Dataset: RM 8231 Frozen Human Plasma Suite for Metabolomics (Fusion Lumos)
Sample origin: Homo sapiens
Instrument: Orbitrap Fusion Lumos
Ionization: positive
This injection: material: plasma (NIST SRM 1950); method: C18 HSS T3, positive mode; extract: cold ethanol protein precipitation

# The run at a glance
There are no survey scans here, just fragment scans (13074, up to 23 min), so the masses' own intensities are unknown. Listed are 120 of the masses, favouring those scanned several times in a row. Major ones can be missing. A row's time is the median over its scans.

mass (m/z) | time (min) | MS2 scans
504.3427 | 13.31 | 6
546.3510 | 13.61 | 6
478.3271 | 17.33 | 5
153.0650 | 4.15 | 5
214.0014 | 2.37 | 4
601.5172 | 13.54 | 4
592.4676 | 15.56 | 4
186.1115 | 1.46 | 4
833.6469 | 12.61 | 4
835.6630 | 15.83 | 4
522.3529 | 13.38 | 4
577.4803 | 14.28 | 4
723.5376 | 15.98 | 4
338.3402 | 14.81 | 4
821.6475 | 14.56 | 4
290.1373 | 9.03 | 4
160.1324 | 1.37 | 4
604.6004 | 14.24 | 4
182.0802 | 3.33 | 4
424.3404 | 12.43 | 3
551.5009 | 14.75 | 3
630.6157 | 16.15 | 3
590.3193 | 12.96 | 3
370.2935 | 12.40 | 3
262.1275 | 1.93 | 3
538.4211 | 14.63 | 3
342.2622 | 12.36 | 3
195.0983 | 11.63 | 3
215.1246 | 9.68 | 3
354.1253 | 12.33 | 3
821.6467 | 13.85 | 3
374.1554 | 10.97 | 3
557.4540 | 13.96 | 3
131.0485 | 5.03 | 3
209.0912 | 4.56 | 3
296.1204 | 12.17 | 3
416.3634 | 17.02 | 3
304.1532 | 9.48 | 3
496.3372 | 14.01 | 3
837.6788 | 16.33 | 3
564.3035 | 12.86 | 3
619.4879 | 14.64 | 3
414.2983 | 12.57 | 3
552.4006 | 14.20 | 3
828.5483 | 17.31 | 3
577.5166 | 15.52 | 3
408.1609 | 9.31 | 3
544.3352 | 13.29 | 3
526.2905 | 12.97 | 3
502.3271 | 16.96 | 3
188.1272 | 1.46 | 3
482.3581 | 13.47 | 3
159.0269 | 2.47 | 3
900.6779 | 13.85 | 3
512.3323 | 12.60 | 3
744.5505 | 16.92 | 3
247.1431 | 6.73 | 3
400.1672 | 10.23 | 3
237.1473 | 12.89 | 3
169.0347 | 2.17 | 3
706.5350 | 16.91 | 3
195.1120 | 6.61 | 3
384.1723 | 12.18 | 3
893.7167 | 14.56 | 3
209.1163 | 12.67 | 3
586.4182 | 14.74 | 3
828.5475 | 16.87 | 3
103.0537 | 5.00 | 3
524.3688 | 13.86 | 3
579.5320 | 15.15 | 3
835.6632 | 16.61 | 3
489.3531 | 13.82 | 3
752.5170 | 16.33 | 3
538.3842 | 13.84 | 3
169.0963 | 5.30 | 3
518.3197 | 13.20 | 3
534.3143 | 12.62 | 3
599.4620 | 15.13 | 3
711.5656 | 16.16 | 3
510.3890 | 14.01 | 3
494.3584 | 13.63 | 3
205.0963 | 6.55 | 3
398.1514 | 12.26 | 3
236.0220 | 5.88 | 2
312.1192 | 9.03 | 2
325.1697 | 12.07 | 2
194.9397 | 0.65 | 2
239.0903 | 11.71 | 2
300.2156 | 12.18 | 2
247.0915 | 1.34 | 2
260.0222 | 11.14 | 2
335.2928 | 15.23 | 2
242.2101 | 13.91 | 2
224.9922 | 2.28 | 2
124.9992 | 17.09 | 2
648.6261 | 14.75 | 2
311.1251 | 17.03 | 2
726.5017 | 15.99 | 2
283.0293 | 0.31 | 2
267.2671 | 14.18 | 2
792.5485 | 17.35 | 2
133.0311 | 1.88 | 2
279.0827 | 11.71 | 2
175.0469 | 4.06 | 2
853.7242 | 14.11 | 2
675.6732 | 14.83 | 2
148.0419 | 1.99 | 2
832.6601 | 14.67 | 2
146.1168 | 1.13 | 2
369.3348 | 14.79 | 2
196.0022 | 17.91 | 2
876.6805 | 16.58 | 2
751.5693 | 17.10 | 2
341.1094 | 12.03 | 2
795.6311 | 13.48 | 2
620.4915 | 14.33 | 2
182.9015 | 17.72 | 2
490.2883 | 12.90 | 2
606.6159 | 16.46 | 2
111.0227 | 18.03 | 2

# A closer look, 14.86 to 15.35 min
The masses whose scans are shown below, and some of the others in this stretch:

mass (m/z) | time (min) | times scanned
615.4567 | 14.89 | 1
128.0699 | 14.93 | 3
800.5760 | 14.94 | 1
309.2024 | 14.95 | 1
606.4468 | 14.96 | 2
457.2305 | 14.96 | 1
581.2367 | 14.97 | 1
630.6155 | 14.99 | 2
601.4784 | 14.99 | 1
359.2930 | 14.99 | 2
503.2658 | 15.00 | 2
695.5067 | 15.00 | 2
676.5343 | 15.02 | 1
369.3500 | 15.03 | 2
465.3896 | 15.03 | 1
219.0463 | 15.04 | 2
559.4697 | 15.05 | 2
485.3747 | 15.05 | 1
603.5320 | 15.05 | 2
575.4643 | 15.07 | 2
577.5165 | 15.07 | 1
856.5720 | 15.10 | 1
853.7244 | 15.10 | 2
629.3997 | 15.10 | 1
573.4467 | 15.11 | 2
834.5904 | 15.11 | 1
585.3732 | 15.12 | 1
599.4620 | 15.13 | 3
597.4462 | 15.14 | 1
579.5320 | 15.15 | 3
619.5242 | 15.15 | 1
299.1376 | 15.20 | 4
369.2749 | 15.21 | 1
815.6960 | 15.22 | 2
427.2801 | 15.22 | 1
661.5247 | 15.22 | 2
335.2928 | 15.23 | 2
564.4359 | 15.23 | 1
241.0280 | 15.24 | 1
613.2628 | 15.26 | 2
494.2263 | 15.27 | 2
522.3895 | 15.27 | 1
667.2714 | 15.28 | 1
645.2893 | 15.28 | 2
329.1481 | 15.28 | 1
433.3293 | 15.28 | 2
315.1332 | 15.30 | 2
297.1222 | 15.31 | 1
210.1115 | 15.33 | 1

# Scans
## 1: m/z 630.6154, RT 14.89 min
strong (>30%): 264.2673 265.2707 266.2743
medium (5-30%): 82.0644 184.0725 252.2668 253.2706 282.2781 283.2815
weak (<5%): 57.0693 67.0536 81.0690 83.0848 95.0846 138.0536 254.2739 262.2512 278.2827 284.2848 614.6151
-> Cer 18:1;O2/24:1, C42H81NO3, [M+H-H2O]+; ceramide by its class-specific fragments.
Annotated peaks: 81.0690: C6H9+ | 82.0644: C5H8N+ | 252.2668: C17H34N+ | 264.2673: C18H34N+

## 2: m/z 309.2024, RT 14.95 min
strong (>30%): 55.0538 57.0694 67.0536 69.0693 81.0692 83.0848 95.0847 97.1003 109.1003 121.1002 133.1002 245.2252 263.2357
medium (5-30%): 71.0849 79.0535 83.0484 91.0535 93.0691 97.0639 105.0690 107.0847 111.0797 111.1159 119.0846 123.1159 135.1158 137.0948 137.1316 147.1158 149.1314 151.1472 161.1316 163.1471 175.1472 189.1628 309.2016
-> Likely formula C16H30O4 ([M+Na]+, ion C16H30NaO4+). (p = 0.73).
Annotated peaks: 55.0538: C4H7+ | 57.0694: C4H9+ | 67.0536: C5H7+ | 69.0693: C5H9+ | 71.0849: C5H11+ | 79.0535: C6H7+ | 81.0692: C6H9+ | 83.0484: C5H7O+ | 83.0848: C6H11+ | 91.0535: C7H7+ | 93.0691: C7H9+ | 95.0847: C7H11+ | 97.0639: C6H9O+ | 97.1003: C7H13+ | 105.0690: C8H9+ | 107.0847: C8H11+ | 109.1003: C8H13+ | 111.0797: C7H11O+ | 111.1159: C8H15+ | 119.0846: C9H11+ | 121.1002: C9H13+ | 123.1159: C9H15+ | 133.1002: C10H13+ | 135.1158: C10H15+ | 137.0948: C9H13O+ | 137.1316: C10H17+ | 147.1158: C11H15+ | 149.1314: C11H17+ | 151.1472: C11H19+ | 161.1316: C12H17+ | 163.1471: C12H19+ | 175.1472: C13H19+ | 189.1628: C14H21+ | 309.2016: C16H30NaO4+ precursor

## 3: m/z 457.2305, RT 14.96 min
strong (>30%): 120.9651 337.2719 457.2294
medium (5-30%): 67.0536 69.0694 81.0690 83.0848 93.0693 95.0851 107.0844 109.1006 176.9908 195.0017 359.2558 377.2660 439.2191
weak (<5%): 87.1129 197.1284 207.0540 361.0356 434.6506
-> The ion is C21H39NaO7P+. (p = 0.98).
Annotated peaks: 67.0536: C5H7+ | 69.0694: C5H9+ | 81.0690: C6H9+ | 83.0848: C6H11+ | 93.0693: C7H9+ | 95.0851: C7H11+ | 107.0844: C8H11+ | 109.1006: C8H13+ | 176.9908: C3H7NaO5P+ | 195.0017: C3H9NaO6P+ | 439.2191: C21H37NaO6P+ (H2O lost) | 457.2294: C21H39NaO7P+ precursor

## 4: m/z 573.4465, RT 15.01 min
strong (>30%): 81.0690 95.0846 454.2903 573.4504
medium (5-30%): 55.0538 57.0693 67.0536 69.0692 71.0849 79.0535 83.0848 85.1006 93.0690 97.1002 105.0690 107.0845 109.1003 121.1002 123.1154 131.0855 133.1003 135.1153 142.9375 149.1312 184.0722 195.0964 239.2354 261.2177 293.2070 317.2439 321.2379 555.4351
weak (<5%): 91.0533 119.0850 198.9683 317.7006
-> Precursor loses H2O to 555.4351. By mass alone: 149.1312 C11H17+, 135.1153 C10H15+, 133.1003 C10H13+, 123.1154 C9H15+, 121.1002 C9H13+, 119.0850 C9H11+, 109.1003 C8H13+, 107.0845 C8H11+, 105.0690 C8H9+, 97.1002 C7H13+, 95.0846 C7H11+, 93.0690 C7H9+, 91.0533 C7H7+, 85.1006 C6H13+, 83.0848 C6H11+, 81.0690 C6H9+, 79.0535 C6H7+, 71.0849 C5H11+, 69.0692 C5H9+, 67.0536 C5H7+, 57.0693 C4H9+, 55.0538 C4H7+. Candidate ion formulas, none certain: C31H61N2O7+, score 0.37.

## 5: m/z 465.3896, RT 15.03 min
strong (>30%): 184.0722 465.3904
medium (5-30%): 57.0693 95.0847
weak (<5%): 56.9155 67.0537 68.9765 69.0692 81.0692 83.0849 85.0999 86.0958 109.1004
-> By mass alone: 109.1004 C8H13+, 95.0847 C7H11+, 86.0958 C5H12N+, 83.0849 C6H11+, 81.0692 C6H9+, 69.0692 C5H9+, 67.0537 C5H7+, 57.0693 C4H9+. Candidate ion formulas, none certain: C27H54NaO4+, score 0.23.

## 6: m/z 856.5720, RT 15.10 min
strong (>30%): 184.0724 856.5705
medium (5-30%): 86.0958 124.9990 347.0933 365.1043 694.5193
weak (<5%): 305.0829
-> Precursor loses C6H10O5 to 694.5193. By mass alone: 86.0958 C5H12N+.

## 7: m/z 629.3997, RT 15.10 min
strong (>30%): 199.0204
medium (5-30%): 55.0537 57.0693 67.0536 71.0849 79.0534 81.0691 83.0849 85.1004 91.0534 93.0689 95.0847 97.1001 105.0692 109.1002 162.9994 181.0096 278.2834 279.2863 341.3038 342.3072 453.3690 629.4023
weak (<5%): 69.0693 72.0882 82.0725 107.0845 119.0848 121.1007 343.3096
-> Likely formula C35H58O8 ([M+Na]+, ion C35H58NaO8+). (p = 0.87).
Annotated peaks: 55.0537: C4H7+ | 57.0693: C4H9+ | 67.0536: C5H7+ | 69.0693: C5H9+ | 71.0849: C5H11+ | 79.0534: C6H7+ | 81.0691: C6H9+ | 83.0849: C6H11+ | 85.1004: C6H13+ | 91.0534: C7H7+ | 93.0689: C7H9+ | 95.0847: C7H11+ | 97.1001: C7H13+ | 105.0692: C8H9+ | 107.0845: C8H11+ | 109.1002: C8H13+ | 119.0848: C9H11+ | 162.9994: C6H4NaO4+ | 181.0096: C6H6NaO5+ | 199.0204: C6H8NaO6+ | 453.3690: C31H49O2+ | 629.4023: C35H58NaO8+ precursor

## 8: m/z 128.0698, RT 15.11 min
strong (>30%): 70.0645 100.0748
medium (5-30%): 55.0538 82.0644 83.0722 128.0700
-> The ion is C6H10NO2+. (p = 0.99).
Annotated peaks: 55.0538: C4H7+ (C2H3NO2 lost) | 70.0645: C4H8N+ (C2H2O2 lost) | 82.0644: C5H8N+ (CH2O2 lost) | 100.0748: C5H10NO+ (CO lost) | 128.0700: C6H10NO2+ precursor
Structure candidates for C6H9NO2 [M+H]+, most likely first: 5,6,7,7a-tetrahydro-3H-pyrrolo[1,2-c][1,3]oxazol-1-one, O=C1OCN2CCCC12 21% | other 79%

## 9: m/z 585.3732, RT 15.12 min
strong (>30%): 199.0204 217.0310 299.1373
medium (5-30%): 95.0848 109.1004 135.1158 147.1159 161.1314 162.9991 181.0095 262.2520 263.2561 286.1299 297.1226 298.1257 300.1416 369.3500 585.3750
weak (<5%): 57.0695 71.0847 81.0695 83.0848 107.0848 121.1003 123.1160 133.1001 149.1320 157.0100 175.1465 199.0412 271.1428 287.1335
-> Ion formula probably C33H54NaO7+. (p = 0.55).
Annotated peaks: 57.0695: C4H9+ | 81.0695: C6H9+ | 95.0848: C7H11+ | 109.1004: C8H13+ | 133.1001: C10H13+ | 135.1158: C10H15+ | 147.1159: C11H15+ | 157.0100: C4H6NaO5+ | 161.1314: C12H17+ | 162.9991: C6H4NaO4+ | 175.1465: C13H19+ | 181.0095: C6H6NaO5+ | 199.0204: C6H8NaO6+ | 217.0310: C6H10NaO7+ | 369.3500: C27H45+ | 585.3750: C33H54NaO7+ precursor

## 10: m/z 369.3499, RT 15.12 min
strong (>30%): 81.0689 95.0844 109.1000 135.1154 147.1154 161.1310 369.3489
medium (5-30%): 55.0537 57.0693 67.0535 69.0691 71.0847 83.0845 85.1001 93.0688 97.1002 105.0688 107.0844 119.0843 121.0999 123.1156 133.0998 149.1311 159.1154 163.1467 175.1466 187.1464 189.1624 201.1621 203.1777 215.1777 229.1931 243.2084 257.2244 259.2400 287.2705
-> The ion is C27H45+. (p = 1.00).
Annotated peaks: 55.0537: C4H7+ | 57.0693: C4H9+ | 67.0535: C5H7+ | 69.0691: C5H9+ | 71.0847: C5H11+ | 81.0689: C6H9+ | 83.0845: C6H11+ | 85.1001: C6H13+ | 93.0688: C7H9+ | 95.0844: C7H11+ | 97.1002: C7H13+ | 105.0688: C8H9+ | 107.0844: C8H11+ | 109.1000: C8H13+ | 119.0843: C9H11+ | 121.0999: C9H13+ | 123.1156: C9H15+ | 133.0998: C10H13+ | 135.1154: C10H15+ | 147.1154: C11H15+ | 149.1311: C11H17+ | 159.1154: C12H15+ | 161.1310: C12H17+ | 163.1467: C12H19+ | 175.1466: C13H19+ | 187.1464: C14H19+ | 189.1624: C14H21+ | 201.1621: C15H21+ | 203.1777: C15H23+ | 215.1777: C16H23+ | 229.1931: C17H25+ | 243.2084: C18H27+ | 257.2244: C19H29+ | 259.2400: C19H31+ | 287.2705: C21H35+ (C6H10 lost) | 369.3489: C27H45+ precursor

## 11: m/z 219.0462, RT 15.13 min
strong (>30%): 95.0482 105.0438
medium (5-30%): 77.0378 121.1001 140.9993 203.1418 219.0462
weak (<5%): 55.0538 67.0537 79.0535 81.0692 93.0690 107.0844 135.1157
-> [M+H]+ of C12H10O2S: Diphenylsulfone, O=S(=O)(c1ccccc1)c1ccccc1. (p = 0.94). Class: Benzene and substituted derivatives.
Annotated peaks: 77.0378: C6H5+ phenyl | 79.0535: C6H7+ | 95.0482: C6H7O+ | 140.9993: C6H5O2S+ (C6H6 lost) | 219.0462: C12H11O2S+ precursor
Structure candidates for C12H10O2S [M+H]+, most likely first: Diphenylsulfone, O=S(=O)(c1ccccc1)c1ccccc1 94% | other 6%

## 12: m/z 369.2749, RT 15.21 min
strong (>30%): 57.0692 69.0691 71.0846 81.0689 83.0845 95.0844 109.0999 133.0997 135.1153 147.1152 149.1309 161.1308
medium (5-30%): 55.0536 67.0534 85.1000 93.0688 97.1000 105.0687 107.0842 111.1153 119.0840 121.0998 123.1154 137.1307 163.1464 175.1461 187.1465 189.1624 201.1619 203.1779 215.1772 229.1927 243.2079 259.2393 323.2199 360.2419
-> Ion formula probably C23H38NaO2+. Another ion of the same compound would help confirm this. (p = 0.59).
Annotated peaks: 55.0536: C4H7+ | 57.0692: C4H9+ | 67.0534: C5H7+ | 69.0691: C5H9+ | 71.0846: C5H11+ | 81.0689: C6H9+ | 83.0845: C6H11+ | 85.1000: C6H13+ | 93.0688: C7H9+ | 95.0844: C7H11+ | 97.1000: C7H13+ | 105.0687: C8H9+ | 107.0842: C8H11+ | 109.0999: C8H13+ | 111.1153: C8H15+ | 119.0840: C9H11+ | 121.0998: C9H13+ | 123.1154: C9H15+ | 133.0997: C10H13+ | 135.1153: C10H15+ | 137.1307: C10H17+ | 147.1152: C11H15+ | 149.1309: C11H17+ | 161.1308: C12H17+ | 163.1464: C12H19+ | 175.1461: C13H19+ | 187.1465: C14H19+ | 189.1624: C14H21+ | 201.1619: C15H21+ | 203.1779: C15H23+ | 215.1772: C16H23+ | 229.1927: C17H25+ | 243.2079: C18H27+ | 259.2393: C19H31+

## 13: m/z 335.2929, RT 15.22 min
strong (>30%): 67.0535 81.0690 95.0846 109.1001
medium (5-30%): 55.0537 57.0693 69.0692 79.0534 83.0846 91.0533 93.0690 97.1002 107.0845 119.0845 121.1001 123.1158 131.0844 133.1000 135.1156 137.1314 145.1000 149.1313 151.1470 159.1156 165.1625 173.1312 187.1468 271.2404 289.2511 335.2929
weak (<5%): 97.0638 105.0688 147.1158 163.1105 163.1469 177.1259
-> The ion is C22H39O2+. (p = 1.00).
Annotated peaks: 55.0537: C4H7+ | 57.0693: C4H9+ | 67.0535: C5H7+ | 69.0692: C5H9+ | 79.0534: C6H7+ | 81.0690: C6H9+ | 83.0846: C6H11+ | 91.0533: C7H7+ | 93.0690: C7H9+ | 95.0846: C7H11+ | 97.1002: C7H13+ | 105.0688: C8H9+ | 107.0845: C8H11+ | 109.1001: C8H13+ | 119.0845: C9H11+ | 121.1001: C9H13+ | 123.1158: C9H15+ | 131.0844: C10H11+ | 133.1000: C10H13+ | 135.1156: C10H15+ | 137.1314: C10H17+ | 145.1000: C11H13+ | 147.1158: C11H15+ | 149.1313: C11H17+ | 151.1470: C11H19+ | 159.1156: C12H15+ | 163.1105: C11H15O+ | 163.1469: C12H19+ | 165.1625: C12H21+ | 173.1312: C13H17+ | 271.2404: C20H31+ | 289.2511: C20H33O+ (C2H6O lost) | 335.2929: C22H39O2+ precursor

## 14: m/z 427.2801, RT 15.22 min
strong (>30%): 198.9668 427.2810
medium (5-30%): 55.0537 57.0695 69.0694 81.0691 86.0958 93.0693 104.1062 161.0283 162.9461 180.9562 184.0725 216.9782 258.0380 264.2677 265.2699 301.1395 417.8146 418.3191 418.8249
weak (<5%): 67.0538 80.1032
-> By mass alone: 104.1062 C5H14NO+, 93.0693 C7H9+, 86.0958 C5H12N+, 81.0691 C6H9+, 69.0694 C5H9+, 67.0538 C5H7+, 57.0695 C4H9+, 55.0537 C4H7+. Often a marker: 104.1062 (choline); isomers are possible.

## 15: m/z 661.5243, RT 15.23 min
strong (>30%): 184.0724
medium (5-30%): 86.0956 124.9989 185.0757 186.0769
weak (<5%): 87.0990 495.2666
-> Fragments are those of a sphingomyelin. Mass fits SM 31:1;O2, C36H73N2O6P, as [M+H]+.
Annotated peaks: 86.0956: C5H12N+ | 124.9989: C2H6O4P+ | 184.0724: C5H15NO4P+

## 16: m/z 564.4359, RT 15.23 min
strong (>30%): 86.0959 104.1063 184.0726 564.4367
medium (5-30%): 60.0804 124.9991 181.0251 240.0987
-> Likely formula C30H62NO6P ([M+H]+, ion C30H63NO6P+). (p = 0.92).
Annotated peaks: 60.0804: C3H10N+ | 86.0959: C5H12N+ | 104.1063: C5H14NO+ | 124.9991: C2H6O4P+ | 181.0251: C5H10O5P+ | 184.0726: C5H15NO4P+ | 564.4367: C30H63NO6P+ precursor

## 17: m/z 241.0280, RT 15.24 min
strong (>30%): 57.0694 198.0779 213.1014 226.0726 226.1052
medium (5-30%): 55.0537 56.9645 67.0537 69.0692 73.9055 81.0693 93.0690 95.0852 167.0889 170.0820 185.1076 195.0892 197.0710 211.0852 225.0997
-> The ion is C12H10NaO2S+. Another ion of the same compound would help confirm this.

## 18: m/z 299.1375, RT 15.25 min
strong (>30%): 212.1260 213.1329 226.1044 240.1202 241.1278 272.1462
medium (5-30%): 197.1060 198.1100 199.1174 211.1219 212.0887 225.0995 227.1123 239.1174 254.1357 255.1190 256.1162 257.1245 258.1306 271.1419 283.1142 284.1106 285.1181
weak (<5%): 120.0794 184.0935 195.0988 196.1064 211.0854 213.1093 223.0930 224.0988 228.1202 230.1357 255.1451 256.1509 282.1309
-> Ion formula probably C17H19N2O3+. This scan alone may not settle the call. Some main peaks are unassigned, so the spectrum may be mixed.

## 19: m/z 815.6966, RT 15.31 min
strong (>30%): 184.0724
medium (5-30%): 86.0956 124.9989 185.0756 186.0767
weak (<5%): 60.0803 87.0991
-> [M+H]+ of SM 42:1;O2, C47H95N2O6P (rule-based lipid annotation).
Annotated peaks: 86.0956: C5H12N+ | 124.9989: C2H6O4P+ | 184.0724: C5H15NO4P+

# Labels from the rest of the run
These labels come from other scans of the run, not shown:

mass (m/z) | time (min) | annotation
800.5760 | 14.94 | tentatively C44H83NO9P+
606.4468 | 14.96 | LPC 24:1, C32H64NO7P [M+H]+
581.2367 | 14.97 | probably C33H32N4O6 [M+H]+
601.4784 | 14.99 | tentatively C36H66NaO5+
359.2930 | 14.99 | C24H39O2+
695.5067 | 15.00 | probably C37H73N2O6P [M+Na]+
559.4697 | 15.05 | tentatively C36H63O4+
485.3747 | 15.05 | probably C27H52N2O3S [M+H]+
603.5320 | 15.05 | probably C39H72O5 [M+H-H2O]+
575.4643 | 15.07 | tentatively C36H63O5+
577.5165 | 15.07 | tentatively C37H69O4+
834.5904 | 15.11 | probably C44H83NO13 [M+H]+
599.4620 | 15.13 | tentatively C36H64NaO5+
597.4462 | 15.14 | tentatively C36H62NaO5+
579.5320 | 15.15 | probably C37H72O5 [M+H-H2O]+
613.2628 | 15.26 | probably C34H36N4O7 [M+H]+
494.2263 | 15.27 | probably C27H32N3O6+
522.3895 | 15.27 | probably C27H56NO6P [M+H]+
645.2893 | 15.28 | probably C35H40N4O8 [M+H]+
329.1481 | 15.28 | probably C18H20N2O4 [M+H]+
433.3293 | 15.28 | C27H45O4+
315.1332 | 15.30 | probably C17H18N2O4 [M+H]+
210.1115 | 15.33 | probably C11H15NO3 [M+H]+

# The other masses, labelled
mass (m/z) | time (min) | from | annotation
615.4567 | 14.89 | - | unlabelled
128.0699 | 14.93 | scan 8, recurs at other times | C6H10NO2+ (perhaps background, or a peak's tail)
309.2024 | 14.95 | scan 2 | probably C16H30O4 [M+Na]+
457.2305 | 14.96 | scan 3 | C21H39NaO7P+
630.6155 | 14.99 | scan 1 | Cer 18:1;O2/24:1, C42H81NO3 [M+H-H2O]+
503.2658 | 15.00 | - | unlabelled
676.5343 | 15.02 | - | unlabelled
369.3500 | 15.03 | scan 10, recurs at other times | C27H45+ (perhaps background, or a peak's tail)
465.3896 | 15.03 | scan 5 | unlabelled
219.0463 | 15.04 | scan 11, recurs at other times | Diphenylsulfone, C12H10O2S [M+H]+, usually a lab contaminant (perhaps background, or a peak's tail)
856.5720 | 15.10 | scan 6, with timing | probably [M+Na]+ of the molecule that gives 834.5904 (C44H83NO13)
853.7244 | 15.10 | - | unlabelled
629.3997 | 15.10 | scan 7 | probably C35H58O8 [M+Na]+
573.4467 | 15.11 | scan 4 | unlabelled
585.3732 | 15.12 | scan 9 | tentatively C33H54NaO7+
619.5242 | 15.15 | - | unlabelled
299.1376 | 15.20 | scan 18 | tentatively C17H19N2O3+ (the spectrum may be mixed)
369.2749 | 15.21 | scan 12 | tentatively C23H38NaO2+
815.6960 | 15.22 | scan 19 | SM 42:1;O2, C47H95N2O6P [M+H]+
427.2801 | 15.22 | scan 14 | unlabelled
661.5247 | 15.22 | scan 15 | SM 31:1;O2, C36H73N2O6P [M+H]+
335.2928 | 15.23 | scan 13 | C22H39O2+
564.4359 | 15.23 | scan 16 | probably C30H62NO6P [M+H]+
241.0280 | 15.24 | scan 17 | probably C12H10NaO2S+
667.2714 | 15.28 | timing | probably [M+Na]+ of the molecule that gives 645.2893 (C35H40N4O8)
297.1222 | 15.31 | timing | probably [M+H-H2O]+ of the molecule that gives 315.1332 (C17H18N2O4)

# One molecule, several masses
- At 15.11 min, 2 masses probably come from one molecule, C44H83NO13: 834.5904 [M+H]+ and 856.5720 [M+Na]+.
- At 15.28 min, 2 masses probably come from one molecule, C35H40N4O8: 645.2893 [M+H]+ and 667.2714 [M+Na]+.
- At 15.30 min, 2 masses probably come from one molecule, C17H18N2O4: 315.1332 [M+H]+ and 297.1222 [M+H-H2O]+.